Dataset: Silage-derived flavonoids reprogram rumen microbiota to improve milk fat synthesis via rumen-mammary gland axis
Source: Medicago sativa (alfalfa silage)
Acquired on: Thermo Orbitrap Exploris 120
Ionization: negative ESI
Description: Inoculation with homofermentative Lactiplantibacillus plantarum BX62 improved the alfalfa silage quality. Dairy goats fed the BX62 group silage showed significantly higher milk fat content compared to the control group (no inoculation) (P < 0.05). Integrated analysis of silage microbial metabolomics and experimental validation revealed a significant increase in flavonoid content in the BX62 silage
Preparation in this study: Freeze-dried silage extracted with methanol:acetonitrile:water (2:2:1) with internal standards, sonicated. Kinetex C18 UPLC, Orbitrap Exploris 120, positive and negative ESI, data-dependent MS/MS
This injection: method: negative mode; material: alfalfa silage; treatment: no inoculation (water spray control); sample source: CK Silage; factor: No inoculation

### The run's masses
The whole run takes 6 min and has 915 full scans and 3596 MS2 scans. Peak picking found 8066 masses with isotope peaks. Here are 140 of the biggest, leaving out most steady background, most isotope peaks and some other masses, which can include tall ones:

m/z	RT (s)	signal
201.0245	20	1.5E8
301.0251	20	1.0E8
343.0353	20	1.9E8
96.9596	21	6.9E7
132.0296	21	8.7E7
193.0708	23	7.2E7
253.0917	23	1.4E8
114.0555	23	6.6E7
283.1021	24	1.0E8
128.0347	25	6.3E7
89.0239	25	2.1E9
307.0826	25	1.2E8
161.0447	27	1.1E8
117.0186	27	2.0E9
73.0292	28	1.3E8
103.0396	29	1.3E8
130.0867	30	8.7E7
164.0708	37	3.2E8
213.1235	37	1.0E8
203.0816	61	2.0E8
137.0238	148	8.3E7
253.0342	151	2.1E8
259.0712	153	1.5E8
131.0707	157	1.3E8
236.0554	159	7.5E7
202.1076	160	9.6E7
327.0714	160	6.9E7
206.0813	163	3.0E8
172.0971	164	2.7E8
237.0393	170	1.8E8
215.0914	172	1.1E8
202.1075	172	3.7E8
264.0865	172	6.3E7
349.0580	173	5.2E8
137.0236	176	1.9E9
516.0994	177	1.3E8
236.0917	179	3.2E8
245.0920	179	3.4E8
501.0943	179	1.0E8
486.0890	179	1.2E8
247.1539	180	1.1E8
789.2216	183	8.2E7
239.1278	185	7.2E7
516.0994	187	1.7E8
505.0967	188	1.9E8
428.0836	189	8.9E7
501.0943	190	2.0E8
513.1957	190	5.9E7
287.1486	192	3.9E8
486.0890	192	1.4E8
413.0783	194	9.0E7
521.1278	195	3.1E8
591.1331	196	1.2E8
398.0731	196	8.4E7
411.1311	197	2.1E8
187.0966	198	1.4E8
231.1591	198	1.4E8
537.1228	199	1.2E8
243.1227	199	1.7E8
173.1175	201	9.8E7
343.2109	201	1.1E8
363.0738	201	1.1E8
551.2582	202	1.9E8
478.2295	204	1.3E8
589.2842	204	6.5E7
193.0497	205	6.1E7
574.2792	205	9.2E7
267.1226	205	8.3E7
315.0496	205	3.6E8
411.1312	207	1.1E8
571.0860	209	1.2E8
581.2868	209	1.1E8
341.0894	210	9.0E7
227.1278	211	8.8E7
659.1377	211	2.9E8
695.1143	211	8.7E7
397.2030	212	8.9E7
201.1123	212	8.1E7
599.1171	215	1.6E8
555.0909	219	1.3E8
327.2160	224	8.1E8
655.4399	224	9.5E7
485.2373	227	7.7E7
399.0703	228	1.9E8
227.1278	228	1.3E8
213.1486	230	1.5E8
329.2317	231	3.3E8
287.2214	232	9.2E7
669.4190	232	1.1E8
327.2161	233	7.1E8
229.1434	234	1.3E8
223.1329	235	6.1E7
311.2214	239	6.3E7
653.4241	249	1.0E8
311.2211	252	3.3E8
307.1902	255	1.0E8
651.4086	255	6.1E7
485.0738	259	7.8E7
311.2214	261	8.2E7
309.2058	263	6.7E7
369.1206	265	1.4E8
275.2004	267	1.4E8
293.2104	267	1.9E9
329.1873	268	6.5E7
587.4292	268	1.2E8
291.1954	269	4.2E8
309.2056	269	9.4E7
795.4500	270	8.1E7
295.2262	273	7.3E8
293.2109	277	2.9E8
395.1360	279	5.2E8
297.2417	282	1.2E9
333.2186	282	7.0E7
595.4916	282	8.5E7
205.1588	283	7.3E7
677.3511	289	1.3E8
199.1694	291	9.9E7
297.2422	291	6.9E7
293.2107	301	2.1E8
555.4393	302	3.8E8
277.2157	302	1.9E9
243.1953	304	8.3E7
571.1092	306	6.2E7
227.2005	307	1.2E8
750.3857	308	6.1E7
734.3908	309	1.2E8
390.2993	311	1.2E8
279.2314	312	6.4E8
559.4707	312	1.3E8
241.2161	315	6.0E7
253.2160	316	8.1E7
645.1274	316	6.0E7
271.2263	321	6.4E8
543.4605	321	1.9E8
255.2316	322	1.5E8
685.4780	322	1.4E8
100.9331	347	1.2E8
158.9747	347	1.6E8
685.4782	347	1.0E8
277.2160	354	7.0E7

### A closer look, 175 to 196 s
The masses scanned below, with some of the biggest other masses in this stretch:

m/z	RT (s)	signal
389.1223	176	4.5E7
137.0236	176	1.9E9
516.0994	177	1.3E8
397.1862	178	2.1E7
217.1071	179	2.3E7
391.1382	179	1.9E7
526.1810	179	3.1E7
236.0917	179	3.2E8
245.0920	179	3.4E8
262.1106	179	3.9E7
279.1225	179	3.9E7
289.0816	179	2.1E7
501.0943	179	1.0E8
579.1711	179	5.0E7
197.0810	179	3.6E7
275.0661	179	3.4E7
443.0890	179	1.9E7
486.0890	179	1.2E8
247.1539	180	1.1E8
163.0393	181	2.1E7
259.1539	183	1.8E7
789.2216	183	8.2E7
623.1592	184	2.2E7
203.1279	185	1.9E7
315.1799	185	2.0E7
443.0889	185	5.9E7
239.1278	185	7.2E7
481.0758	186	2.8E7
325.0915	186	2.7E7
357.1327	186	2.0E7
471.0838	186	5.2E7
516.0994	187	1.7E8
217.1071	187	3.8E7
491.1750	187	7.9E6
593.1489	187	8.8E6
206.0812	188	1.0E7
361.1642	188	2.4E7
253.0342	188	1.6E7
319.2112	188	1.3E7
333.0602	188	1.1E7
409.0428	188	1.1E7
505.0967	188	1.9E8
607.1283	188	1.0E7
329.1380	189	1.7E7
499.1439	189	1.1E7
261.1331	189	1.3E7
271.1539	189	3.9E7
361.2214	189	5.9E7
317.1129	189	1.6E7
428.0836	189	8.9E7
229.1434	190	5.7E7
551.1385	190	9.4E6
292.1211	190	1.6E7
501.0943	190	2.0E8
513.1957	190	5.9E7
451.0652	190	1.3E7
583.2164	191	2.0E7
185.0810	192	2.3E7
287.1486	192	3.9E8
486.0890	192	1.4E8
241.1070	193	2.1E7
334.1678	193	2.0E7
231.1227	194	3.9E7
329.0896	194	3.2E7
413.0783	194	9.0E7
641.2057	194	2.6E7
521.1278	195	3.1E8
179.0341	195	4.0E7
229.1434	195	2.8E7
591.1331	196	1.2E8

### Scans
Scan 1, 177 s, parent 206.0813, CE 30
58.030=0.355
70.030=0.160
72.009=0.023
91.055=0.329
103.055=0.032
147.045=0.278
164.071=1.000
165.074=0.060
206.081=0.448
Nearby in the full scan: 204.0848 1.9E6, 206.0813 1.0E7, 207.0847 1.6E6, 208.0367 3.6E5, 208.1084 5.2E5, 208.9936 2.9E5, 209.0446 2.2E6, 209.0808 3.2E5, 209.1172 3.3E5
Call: Neutral formula C11H13NO3 ([M-H]-); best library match N-acetylphenylalanine, SMILES CC(=O)NC(Cc1ccccc1)C(=O)O.
Peaks: 206.081 C11H12NO3- (precursor); 164.071 C9H10NO2- (C2H2O lost); 147.045 C9H7O2- from *C(Cc1ccccc1)C(=O)O; 91.055 C7H7- from *Cc1ccccc1; 70.030 C3H4NO-; 58.030 C2H4NO-

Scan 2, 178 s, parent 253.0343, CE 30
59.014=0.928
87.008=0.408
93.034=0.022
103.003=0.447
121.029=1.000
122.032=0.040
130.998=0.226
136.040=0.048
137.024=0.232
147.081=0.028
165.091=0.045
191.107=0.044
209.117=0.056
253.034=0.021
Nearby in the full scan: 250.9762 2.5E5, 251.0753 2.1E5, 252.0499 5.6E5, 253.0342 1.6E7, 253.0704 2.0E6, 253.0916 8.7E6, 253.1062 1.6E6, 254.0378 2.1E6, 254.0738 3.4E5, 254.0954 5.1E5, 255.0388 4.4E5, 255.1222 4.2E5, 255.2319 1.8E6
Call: Ion formula C11H9O7-; adduct and structure open. (p = 1.00). Likely class: Benzene and substituted derivatives.
Peaks: 253.034 C11H9O7- (precursor); 137.024 C7H5O3-; 130.998 C4H3O5-; 121.029 C7H5O2-; 103.003 C3H3O4-; 87.008 C3H3O3-; 59.014 C2H3O2-

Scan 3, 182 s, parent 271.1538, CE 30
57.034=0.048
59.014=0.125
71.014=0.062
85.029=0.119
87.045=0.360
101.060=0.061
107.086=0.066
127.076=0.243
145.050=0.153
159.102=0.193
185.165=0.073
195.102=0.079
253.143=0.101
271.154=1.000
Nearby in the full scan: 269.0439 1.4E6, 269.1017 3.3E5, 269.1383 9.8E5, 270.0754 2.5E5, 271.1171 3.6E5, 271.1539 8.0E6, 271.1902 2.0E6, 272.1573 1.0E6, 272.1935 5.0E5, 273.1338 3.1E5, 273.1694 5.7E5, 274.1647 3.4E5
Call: Ion formula C14H23O5-; adduct and structure open. (p = 1.00).
Peaks: 271.154 C14H23O5- (precursor); 253.143 C14H21O4- (H2O lost); 195.102 C11H15O3- (C3H8O2 lost); 159.102 C8H15O3-; 145.050 C6H9O4-; 127.076 C7H11O2-; 107.086 C8H11-; 101.060 C5H9O2-; 87.045 C4H7O2-; 85.029 C4H5O2-; 71.014 C3H3O2-; 59.014 C2H3O2-; 57.034 C3H5O-

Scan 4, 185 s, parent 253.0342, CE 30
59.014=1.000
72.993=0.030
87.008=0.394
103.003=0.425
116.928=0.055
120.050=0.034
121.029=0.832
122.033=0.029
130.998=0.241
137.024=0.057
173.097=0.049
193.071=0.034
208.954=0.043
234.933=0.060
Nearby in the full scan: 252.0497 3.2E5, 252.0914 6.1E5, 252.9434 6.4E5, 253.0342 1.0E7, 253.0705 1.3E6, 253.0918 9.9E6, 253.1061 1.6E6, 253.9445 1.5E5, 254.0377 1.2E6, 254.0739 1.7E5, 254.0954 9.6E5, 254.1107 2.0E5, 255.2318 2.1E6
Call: Ion formula C11H9O7-; adduct and structure open. (p = 1.00). Likely class: Benzene and substituted derivatives.
Peaks: 137.024 C7H5O3-; 130.998 C4H3O5-; 121.029 C7H5O2-; 103.003 C3H3O4-; 87.008 C3H3O3-; 59.014 C2H3O2-

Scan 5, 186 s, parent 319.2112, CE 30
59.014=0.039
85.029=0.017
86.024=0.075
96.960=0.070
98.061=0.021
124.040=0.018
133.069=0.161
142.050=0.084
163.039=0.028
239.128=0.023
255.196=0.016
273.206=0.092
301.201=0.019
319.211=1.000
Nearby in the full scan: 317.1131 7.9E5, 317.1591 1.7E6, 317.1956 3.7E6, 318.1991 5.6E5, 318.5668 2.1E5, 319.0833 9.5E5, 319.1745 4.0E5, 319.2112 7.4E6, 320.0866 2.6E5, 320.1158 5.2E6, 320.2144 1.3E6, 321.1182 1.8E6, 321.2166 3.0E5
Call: Ion formula C16H31O6-; adduct and structure open.

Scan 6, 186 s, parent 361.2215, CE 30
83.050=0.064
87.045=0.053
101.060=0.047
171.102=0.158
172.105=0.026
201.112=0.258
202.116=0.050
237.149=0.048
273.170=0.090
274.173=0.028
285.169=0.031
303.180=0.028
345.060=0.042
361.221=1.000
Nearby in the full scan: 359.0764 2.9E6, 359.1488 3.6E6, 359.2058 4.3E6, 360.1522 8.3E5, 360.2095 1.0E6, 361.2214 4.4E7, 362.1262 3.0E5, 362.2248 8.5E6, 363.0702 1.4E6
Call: Ion formula C18H33O7-; adduct and structure open. (p = 1.00).
Peaks: 361.221 C18H33O7- (precursor); 303.180 C15H27O6- (C3H6O lost); 285.169 C15H25O5- (C3H8O2 lost); 273.170 C14H25O5- (C4H8O2 lost); 201.112 C10H17O4-; 171.102 C9H15O3-; 101.060 C5H9O2-; 87.045 C4H7O2-; 83.050 C5H7O-

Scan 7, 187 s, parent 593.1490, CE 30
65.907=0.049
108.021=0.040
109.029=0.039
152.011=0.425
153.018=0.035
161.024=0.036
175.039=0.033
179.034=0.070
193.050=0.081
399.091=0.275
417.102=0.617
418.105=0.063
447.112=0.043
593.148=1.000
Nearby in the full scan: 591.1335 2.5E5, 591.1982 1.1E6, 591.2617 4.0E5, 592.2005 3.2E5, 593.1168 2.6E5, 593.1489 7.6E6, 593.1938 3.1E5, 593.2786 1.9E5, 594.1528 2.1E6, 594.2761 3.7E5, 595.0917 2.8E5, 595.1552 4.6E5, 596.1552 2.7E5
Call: C27H29O15-; most likely C27H30O15 as [M-H]-. No structure assigned. (p = 0.93).
Peaks: 593.148 C27H29O15- (precursor); 447.112 C18H23O13-; 417.102 C17H21O12-; 399.091 C17H19O11-; 193.050 C10H9O4-; 179.034 C9H7O4-; 175.039 C10H7O3-; 161.024 C9H5O3-; 153.018 C7H5O4-; 152.011 C7H4O4-•; 109.029 C6H5O2-
Ranked candidates for C27H30O15 [M-H]-: 0.10 COc1cc(C=CC(=O)OCC2(O)COC(OC3C(Oc4ccc(O)c(C(=O)O)c4)OCC(O)C3O)C2O)ccc1O (in silico); 0.90 something else

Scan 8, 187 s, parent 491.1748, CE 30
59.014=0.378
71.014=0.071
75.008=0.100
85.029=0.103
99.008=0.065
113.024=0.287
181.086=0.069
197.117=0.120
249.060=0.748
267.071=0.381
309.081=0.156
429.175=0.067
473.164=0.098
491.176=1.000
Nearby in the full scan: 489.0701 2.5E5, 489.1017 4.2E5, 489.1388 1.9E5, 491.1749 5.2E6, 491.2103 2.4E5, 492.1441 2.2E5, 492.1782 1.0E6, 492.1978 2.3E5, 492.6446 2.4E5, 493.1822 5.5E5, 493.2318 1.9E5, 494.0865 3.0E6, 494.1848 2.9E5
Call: Ion formula C21H31O13-; adduct and structure open. (p = 0.99).
Peaks: 491.176 C21H31O13- (precursor); 473.164 C21H29O12- (H2O lost); 429.175 C20H29O10- (CH2O3 lost); 309.081 C11H17O10-; 267.071 C9H15O9-; 249.060 C9H13O8-; 197.117 C11H17O3-; 181.086 C10H13O3-; 113.024 C5H5O3-; 99.008 C4H3O3-; 85.029 C4H5O2-; 75.008 C2H3O3-; 71.014 C3H3O2-; 59.014 C2H3O2-

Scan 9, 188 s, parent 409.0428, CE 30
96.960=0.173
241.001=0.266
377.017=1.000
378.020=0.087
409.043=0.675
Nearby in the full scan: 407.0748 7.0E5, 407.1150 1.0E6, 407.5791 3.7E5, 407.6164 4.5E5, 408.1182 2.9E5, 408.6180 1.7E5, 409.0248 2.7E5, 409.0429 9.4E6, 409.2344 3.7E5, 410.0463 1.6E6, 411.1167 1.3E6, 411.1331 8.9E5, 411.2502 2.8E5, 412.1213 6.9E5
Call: C14H17O12S-; most likely C14H18O12S as [M-H]-. No structure assigned. (p = 0.99).
Peaks: 409.043 C14H17O12S- (precursor); 377.017 C13H13O11S- (CH4O lost); 241.001 C6H9O8S-; 96.960 HO4S-
Ranked candidates for C14H18O12S [M-H]-: 0.15 COC(=O)c1cc(OC2OC(COS(=O)(=O)O)C(O)C(O)C2O)ccc1O (in silico); 0.05 COC(=O)c1cc(OC2OC(CO)C(OS(=O)(=O)O)C(O)C2O)ccc1O (in silico); 0.80 something else

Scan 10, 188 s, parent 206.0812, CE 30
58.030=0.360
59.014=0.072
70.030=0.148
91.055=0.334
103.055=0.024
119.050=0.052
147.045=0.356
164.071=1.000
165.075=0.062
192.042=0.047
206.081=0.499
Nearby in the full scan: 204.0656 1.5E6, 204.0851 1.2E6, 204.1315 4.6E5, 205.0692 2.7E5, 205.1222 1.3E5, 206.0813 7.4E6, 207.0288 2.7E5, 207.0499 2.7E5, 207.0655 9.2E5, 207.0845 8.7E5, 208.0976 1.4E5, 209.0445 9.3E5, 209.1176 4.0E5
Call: [M-H]- of N-acetylphenylalanine (C11H13NO3); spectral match. CC(=O)NC(Cc1ccccc1)C(=O)O.
Peaks: 206.081 C11H12NO3- (precursor); 164.071 C9H10NO2- (C2H2O lost); 147.045 C9H7O2- from *C(Cc1ccccc1)C(=O)O; 91.055 C7H7- from *Cc1ccccc1; 70.030 C3H4NO-; 58.030 C2H4NO-

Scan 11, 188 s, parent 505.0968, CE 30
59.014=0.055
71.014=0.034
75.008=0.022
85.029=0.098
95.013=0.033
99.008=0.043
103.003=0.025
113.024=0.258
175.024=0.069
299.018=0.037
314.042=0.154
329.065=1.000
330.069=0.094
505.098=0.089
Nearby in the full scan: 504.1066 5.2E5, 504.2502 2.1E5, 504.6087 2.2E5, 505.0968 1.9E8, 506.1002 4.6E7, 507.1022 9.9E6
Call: Ion formula C23H21O13-; adduct and structure open. (p = 1.00). Likely class: Flavonoids.
Peaks: 505.098 C23H21O13- (precursor); 329.065 C17H13O7-; 314.042 C16H10O7-•; 175.024 C6H7O6-; 113.024 C5H5O3-; 99.008 C4H3O3-; 85.029 C4H5O2-; 59.014 C2H3O2-

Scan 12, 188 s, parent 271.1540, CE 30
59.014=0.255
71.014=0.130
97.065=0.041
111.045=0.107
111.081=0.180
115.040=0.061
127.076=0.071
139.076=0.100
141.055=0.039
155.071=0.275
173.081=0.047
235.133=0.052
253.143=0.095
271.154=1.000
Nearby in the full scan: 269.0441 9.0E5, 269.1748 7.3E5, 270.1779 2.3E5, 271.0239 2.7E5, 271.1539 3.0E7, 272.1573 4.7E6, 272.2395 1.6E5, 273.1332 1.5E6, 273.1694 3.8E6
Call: Tentatively the lipid FA 14:2;O3 (C14H24O5, [M-H]-). (p = 0.53).
Peaks: 271.154 C14H23O5- (precursor); 253.143 C14H21O4- (H2O lost); 235.133 C14H19O3- (2 H2O lost); 173.081 C8H13O4- (C6H10O lost); 155.071 C8H11O3-; 141.055 C7H9O3-; 139.076 C8H11O2-; 127.076 C7H11O2-; 115.040 C5H7O3-; 111.081 C7H11O-; 111.045 C6H7O2-; 97.065 C6H9O-; 71.014 C3H3O2-; 59.014 C2H3O2-

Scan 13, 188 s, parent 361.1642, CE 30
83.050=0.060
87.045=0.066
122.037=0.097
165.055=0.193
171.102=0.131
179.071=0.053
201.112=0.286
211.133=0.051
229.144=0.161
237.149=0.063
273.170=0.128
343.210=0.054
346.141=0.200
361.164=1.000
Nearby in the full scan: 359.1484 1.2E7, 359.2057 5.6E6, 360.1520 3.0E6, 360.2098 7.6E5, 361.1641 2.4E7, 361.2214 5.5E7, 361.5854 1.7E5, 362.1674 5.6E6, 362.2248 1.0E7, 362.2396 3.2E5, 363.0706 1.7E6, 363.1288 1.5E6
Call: Secoisolariciresinol, COc1cc(CC(CO)C(CO)Cc2ccc(O)c(OC)c2)ccc1O or a close isomer (C20H26O6, [M-H]-). (p = 0.96).
Peaks: 361.164 C20H25O6- (precursor); 346.141 C19H22O6-•; 237.149 C14H21O3-; 229.144 C12H21O4-; 211.133 C12H19O3-; 201.112 C10H17O4-; 179.071 C10H11O3-; 171.102 C9H15O3-; 165.055 C9H9O3-; 122.037 C7H6O2-•; 87.045 C4H7O2-; 83.050 C5H7O-
Ranked candidates for C20H26O6 [M-H]-: 0.26 Secoisolariciresinol, COc1cc(CC(CO)C(CO)Cc2ccc(O)c(OC)c2)ccc1O; 0.74 something else

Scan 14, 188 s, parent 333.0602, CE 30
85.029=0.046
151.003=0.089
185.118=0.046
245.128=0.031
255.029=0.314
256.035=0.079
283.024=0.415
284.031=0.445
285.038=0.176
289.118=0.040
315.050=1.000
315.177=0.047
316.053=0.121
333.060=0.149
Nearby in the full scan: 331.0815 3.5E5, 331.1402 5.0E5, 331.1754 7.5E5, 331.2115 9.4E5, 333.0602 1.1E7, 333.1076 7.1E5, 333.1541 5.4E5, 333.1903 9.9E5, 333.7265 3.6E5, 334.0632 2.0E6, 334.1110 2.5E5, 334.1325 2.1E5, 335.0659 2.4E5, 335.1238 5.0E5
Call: C16H13O8-; most likely C16H14O8 as [M-H]-. No structure assigned. (p = 0.92).
Peaks: 333.060 C16H13O8- (precursor); 315.050 C16H11O7- (H2O lost); 284.031 C15H8O6-•; 85.029 C4H5O2-
Ranked candidates for C16H14O8 [M-H]-: 0.12 COC1(c2ccc(O)cc2)Oc2cc(O)cc(O)c2C(=O)C1(O)O; 0.07 COC1(O)C(=O)c2c(O)cc(O)cc2OC1(O)c1ccc(O)cc1 (in silico); 0.03 COC1(O)C(=O)c2c(O)cc(O)cc2OC1c1ccc(O)c(O)c1; 0.03 COC(c1ccc(O)c(O)c1)C1(O)Oc2cc(O)cc(O)c2C1=O (in silico); 0.75 something else

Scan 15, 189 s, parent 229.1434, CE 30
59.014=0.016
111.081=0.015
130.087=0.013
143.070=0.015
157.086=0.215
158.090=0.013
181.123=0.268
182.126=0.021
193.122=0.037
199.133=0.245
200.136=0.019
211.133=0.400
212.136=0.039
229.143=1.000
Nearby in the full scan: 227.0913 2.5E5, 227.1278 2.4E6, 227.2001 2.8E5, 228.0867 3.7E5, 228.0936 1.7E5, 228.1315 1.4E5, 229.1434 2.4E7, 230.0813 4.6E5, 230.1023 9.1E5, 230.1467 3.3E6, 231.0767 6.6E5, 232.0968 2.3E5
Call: Ion formula C12H21O4-; adduct and structure open. May be an in-source fragment. (p = 1.00).
Peaks: 229.143 C12H21O4- (precursor); 211.133 C12H19O3- (H2O lost); 199.133 C11H19O3- (CH2O lost); 193.122 C12H17O2- (2 H2O lost); 181.123 C11H17O2- (CH4O2 lost); 157.086 C8H13O3- (C4H8O lost); 59.014 C2H3O2-

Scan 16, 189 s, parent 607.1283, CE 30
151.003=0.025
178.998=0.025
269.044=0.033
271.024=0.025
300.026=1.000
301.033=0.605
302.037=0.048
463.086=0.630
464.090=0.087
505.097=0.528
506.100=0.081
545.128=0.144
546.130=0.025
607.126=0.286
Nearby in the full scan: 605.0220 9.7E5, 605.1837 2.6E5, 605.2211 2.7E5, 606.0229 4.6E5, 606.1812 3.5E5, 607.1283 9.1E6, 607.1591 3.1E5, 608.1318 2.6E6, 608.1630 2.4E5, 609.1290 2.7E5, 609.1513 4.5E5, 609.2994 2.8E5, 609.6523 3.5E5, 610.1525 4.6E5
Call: [M-H]- of C27H28O16; a weak lead is CC(O)(CC(=O)O)CC(=O)OCC1OC(Oc2c(-c3ccc(O)c(O)c3)oc3cc(O)cc(O)c3c2=O)C(O)C(O)C1O or something close to it. (p = 0.55). Likely class: Flavonoids.
Peaks: 607.126 C27H27O16- (precursor); 545.128 C26H25O13- (CH2O3 lost); 505.097 C23H21O13-; 463.086 C21H19O12-; 301.033 C15H9O7-; 300.026 C15H8O7-•

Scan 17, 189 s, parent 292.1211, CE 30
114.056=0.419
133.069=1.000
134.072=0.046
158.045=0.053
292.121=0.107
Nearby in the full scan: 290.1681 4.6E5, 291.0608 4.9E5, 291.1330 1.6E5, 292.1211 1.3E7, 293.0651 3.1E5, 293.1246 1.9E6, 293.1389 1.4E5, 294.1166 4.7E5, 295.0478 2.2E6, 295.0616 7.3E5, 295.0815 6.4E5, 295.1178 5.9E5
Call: Ion formula C12H22NO5S-; adduct and structure open. (p = 0.99). Likely class: Carboxylic acids and derivatives.
Peaks: 292.121 C12H22NO5S- (precursor); 158.045 C6H8NO4-; 133.069 C6H13OS-; 114.056 C5H8NO2-

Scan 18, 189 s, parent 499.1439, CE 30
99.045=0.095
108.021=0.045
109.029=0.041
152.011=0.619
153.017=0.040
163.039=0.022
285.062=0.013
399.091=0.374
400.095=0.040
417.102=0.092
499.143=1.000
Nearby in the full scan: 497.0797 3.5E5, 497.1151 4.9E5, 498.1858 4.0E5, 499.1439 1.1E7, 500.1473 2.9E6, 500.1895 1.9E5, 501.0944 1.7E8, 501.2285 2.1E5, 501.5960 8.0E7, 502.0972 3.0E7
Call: C22H27O13-; most likely C22H28O13 as [M-H]-. No structure assigned. (p = 0.98). Likely class: Organooxygen compounds.
Peaks: 499.143 C22H27O13- (precursor); 417.102 C17H21O12- (C5H6O lost); 399.091 C17H19O11-; 152.011 C7H4O4-•; 109.029 C6H5O2-; 99.045 C5H7O2-
Ranked candidates for C22H28O13 [M-H]-: 0.08 CC=C(C)C(=O)OCC1(O)COC(OC2C(Oc3ccc(O)c(C(=O)O)c3)OCC(O)C2O)C1O (in silico); 0.04 CC(C)=CC(=O)OCC1(O)COC(OC2C(Oc3ccc(O)c(C(=O)O)c3)OCC(O)C2O)C1O (in silico); 0.88 something else

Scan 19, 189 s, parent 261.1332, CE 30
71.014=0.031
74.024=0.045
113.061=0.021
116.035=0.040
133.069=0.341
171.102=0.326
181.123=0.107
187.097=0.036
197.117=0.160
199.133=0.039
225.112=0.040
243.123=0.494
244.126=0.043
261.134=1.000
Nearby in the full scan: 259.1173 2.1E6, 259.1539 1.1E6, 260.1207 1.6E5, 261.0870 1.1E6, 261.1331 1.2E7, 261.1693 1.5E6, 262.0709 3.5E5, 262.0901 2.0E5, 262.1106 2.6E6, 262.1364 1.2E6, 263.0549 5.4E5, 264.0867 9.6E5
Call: C12H21O6-; most likely C12H22O6 as [M-H]-. No structure assigned. (p = 1.00).
Peaks: 261.134 C12H21O6- (precursor); 243.123 C12H19O5- (H2O lost); 225.112 C12H17O4- (2 H2O lost); 199.133 C11H19O3- (CH2O3 lost); 197.117 C11H17O3- (CH2O2 + H2O lost); 187.097 C9H15O4- (C3H6O2 lost); 181.123 C11H17O2- (CH4O4 lost); 171.102 C9H15O3- (C3H6O3 lost); 113.061 C6H9O2-; 71.014 C3H3O2-
Ranked candidates for C12H22O6 [M-H]-: 0.13 O=C(O)CCCCCCCC(O)CC(O)C(=O)O (in silico); 0.87 something else

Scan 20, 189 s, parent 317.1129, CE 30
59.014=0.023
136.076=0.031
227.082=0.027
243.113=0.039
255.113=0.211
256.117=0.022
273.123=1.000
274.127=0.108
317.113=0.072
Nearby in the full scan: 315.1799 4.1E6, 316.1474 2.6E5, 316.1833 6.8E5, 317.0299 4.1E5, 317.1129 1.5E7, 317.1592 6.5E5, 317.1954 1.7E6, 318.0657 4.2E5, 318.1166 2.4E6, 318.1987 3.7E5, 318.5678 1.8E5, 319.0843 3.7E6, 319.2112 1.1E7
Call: C16H17N2O5-; most likely C16H18N2O5 as [M-H]-. No structure assigned. (p = 0.96).
Peaks: 317.113 C16H17N2O5- (precursor); 273.123 C15H17N2O3- (CO2 lost); 255.113 C15H15N2O2- (CH2O3 lost)

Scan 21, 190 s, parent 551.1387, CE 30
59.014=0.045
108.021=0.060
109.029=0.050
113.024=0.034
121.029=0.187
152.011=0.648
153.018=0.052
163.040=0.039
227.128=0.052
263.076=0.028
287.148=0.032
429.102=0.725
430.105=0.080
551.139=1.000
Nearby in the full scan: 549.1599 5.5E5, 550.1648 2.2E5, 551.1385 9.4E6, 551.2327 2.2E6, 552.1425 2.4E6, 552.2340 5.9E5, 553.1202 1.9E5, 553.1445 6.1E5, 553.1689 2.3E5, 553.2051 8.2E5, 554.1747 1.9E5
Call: Ion formula C25H27O14-; adduct and structure open. (p = 1.00).
Peaks: 551.139 C25H27O14- (precursor); 429.102 C18H21O12-; 227.128 C12H19O4-; 163.040 C9H7O3-; 152.011 C7H4O4-•; 121.029 C7H5O2-; 113.024 C5H5O3-; 109.029 C6H5O2-; 59.014 C2H3O2-

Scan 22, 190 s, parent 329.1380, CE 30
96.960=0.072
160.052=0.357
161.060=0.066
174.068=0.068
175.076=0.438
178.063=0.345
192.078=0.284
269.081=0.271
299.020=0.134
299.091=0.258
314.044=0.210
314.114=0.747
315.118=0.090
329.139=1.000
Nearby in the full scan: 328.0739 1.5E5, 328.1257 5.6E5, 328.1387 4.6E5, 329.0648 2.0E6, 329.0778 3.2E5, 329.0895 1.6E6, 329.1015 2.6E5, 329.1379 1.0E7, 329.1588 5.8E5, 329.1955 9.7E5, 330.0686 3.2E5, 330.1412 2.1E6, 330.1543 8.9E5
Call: Ion formula C19H21O5-; adduct and structure open. (p = 1.00).
Peaks: 329.139 C19H21O5- (precursor); 314.114 C18H18O5-•; 299.091 C17H15O5- (C2H6 lost); 269.081 C16H13O4- (C3H8O lost); 192.078 C11H12O3-•; 178.063 C10H10O3-•; 175.076 C11H11O2-; 161.060 C10H9O2-; 160.052 C10H8O2-•

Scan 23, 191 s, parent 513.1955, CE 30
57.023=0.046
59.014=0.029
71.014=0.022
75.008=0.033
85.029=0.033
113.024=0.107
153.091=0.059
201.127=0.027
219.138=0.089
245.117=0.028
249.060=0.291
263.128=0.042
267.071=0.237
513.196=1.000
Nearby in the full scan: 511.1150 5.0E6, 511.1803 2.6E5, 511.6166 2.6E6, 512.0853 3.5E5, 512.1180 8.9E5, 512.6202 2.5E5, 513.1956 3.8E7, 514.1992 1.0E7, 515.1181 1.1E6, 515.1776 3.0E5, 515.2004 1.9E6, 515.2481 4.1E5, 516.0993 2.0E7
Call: C24H33O12-; most likely C24H34O12 as [M-H]-. No structure assigned. (p = 0.99).
Peaks: 513.196 C24H33O12- (precursor); 267.071 C9H15O9-; 263.128 C15H19O4-; 249.060 C9H13O8-; 245.117 C15H17O3-; 219.138 C14H19O2-; 201.127 C14H17O-; 153.091 C9H13O2-; 113.024 C5H5O3-; 85.029 C4H5O2-; 75.008 C2H3O3-; 71.014 C3H3O2-; 59.014 C2H3O2-
Ranked candidates for C24H34O12 [M-H]-: 0.07 CC(C=CC1(O)C(C)=CC(=O)CC1(C)C)=CC(=O)OCC(O)COC1OC(C(=O)O)C(O)C(O)C1O (in silico); 0.05 CC(C=CC1(O)C(C)=CC(=O)CC1(C)C)=CC(=O)OCC(CO)OC1OC(C(=O)O)C(O)C(O)C1O (in silico); 0.88 something else

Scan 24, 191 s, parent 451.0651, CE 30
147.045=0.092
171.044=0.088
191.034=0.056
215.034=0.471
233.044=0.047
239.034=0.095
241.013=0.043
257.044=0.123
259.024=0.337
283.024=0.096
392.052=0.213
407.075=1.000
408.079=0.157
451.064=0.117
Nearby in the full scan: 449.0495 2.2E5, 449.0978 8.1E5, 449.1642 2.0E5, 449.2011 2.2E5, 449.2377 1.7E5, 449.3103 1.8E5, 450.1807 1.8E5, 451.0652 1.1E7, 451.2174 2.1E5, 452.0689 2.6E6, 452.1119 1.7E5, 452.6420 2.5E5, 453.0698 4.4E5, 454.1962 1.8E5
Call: C23H15O10-; most likely C23H16O10 as [M-H]-. No structure assigned. (p = 1.00).
Peaks: 451.064 C23H15O10- (precursor); 407.075 C22H15O8- (CO2 lost); 392.052 C21H12O8-•; 259.024 C13H7O6-; 257.044 C14H9O5-; 233.044 C12H9O5-; 215.034 C12H7O4-; 191.034 C10H7O4-; 171.044 C11H7O2-; 147.045 C9H7O2-

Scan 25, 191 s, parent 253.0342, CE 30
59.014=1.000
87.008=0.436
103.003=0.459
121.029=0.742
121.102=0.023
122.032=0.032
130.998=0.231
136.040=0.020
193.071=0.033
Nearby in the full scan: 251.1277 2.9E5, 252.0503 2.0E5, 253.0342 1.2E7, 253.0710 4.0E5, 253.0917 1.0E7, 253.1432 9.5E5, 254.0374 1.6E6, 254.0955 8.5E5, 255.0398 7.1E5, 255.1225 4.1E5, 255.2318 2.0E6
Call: Ion formula C11H9O7-; adduct and structure open. (p = 1.00).
Peaks: 130.998 C4H3O5-; 121.029 C7H5O2-; 103.003 C3H3O4-; 87.008 C3H3O3-; 59.014 C2H3O2-

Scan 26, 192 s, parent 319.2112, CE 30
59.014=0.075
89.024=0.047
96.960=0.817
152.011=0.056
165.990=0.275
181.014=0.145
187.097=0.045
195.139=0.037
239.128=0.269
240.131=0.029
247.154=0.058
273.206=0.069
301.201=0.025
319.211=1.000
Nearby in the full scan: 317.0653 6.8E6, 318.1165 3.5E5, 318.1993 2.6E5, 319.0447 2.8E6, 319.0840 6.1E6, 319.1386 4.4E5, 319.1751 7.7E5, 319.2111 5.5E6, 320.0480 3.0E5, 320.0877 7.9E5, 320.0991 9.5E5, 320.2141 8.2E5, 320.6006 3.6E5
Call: Best ion formula, uncertain: C16H31O6-. The spectrum may be mixed.

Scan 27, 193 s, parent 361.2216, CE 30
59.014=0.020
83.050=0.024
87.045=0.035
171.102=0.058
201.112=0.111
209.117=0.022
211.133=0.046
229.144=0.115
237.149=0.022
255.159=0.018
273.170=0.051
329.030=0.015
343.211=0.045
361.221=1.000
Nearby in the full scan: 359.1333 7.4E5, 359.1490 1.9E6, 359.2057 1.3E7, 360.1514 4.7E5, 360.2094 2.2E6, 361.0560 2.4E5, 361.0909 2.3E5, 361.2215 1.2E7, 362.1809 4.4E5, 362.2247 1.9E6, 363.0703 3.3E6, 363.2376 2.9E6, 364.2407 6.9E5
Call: C18H33O7-; most likely C18H34O7 as [M-H]-. No structure assigned. (p = 0.99).
Peaks: 361.221 C18H33O7- (precursor); 343.211 C18H31O6- (H2O lost); 273.170 C14H25O5- (C4H8O2 lost); 255.159 C14H23O4-; 229.144 C12H21O4-; 211.133 C12H19O3-; 201.112 C10H17O4-; 171.102 C9H15O3-; 87.045 C4H7O2-; 83.050 C5H7O-; 59.014 C2H3O2-

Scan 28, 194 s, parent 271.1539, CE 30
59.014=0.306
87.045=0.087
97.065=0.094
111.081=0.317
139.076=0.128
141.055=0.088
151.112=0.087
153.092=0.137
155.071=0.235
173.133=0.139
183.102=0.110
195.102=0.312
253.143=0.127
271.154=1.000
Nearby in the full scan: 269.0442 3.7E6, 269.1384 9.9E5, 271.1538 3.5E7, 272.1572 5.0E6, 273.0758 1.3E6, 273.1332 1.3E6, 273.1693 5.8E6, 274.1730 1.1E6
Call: Ion formula C14H23O5-; adduct and structure open. (p = 1.00).
Peaks: 271.154 C14H23O5- (precursor); 253.143 C14H21O4- (H2O lost); 195.102 C11H15O3- (C3H8O2 lost); 183.102 C10H15O3- (C4H8O2 lost); 173.133 C13H17-; 155.071 C8H11O3-; 153.092 C9H13O2-; 151.112 C10H15O-; 141.055 C7H9O3-; 139.076 C8H11O2-; 111.081 C7H11O-; 97.065 C6H9O-; 87.045 C4H7O2-; 59.014 C2H3O2-

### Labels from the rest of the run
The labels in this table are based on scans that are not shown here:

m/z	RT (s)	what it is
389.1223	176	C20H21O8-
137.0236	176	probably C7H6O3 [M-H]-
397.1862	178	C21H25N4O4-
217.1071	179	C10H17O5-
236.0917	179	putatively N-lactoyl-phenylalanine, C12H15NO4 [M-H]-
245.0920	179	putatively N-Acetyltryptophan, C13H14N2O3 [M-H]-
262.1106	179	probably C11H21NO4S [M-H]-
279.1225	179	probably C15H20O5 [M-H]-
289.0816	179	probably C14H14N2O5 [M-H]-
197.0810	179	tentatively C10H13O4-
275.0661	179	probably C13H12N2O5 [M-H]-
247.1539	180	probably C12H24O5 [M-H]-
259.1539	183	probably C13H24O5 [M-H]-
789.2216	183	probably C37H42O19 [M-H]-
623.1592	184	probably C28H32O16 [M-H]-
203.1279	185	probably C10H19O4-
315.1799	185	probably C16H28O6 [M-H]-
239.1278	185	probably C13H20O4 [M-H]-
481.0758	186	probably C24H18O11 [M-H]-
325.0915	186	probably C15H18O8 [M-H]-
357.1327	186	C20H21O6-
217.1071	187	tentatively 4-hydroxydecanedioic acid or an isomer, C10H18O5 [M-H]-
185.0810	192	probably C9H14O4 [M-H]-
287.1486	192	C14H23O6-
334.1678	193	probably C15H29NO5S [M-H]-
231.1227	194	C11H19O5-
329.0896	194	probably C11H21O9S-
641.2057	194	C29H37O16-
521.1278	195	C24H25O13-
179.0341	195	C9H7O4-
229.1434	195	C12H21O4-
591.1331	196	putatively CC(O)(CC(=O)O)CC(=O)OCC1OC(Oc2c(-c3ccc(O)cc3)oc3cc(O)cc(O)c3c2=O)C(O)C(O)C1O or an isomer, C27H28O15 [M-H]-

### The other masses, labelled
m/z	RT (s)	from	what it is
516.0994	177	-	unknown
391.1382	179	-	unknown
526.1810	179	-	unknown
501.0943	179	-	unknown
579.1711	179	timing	probably [2M-H]- of the molecule that gives 289.0816 (C14H14N2O5)
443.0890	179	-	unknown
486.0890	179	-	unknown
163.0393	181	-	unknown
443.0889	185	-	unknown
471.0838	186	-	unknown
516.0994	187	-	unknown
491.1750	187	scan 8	C21H31O13-
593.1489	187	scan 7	probably C27H30O15 [M-H]-
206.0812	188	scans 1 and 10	putatively N-acetylphenylalanine, C11H13NO3 [M-H]-
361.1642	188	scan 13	Secoisolariciresinol or an isomer, C20H26O6 [M-H]-
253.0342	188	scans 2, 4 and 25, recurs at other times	C11H9O7- (perhaps background, or a peak's tail)
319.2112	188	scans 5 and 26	probably C16H31O6-
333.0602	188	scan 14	probably C16H14O8 [M-H]-
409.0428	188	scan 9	probably C14H18O12S [M-H]-
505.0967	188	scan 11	C23H21O13-
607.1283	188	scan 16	tentatively CC(O)(CC(=O)O)CC(=O)OCC1OC(Oc2c(-c3ccc(O)c(O)c3)oc3cc(O)cc(O)c3c2=O)C(O)C(O)C1O or an isomer, C27H28O16 [M-H]-
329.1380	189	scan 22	C19H21O5-
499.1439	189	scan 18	probably C22H28O13 [M-H]-
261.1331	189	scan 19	probably C12H22O6 [M-H]-
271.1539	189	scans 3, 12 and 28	tentatively FA 14:2;O3, C14H24O5 [M-H]-
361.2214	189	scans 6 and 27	probably C18H34O7 [M-H]-
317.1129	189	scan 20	probably C16H18N2O5 [M-H]-
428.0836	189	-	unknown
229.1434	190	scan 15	C12H21O4-
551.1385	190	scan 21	C25H27O14-
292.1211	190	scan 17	C12H22NO5S-
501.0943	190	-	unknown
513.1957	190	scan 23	probably C24H34O12 [M-H]-
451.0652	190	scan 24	probably C23H16O10 [M-H]-
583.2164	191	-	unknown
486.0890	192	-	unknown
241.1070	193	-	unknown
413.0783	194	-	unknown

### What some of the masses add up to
- At 179 s, 2 masses probably come from one molecule, C14H14N2O5: 289.0816 [M-H]- and 579.1711 [2M-H]-.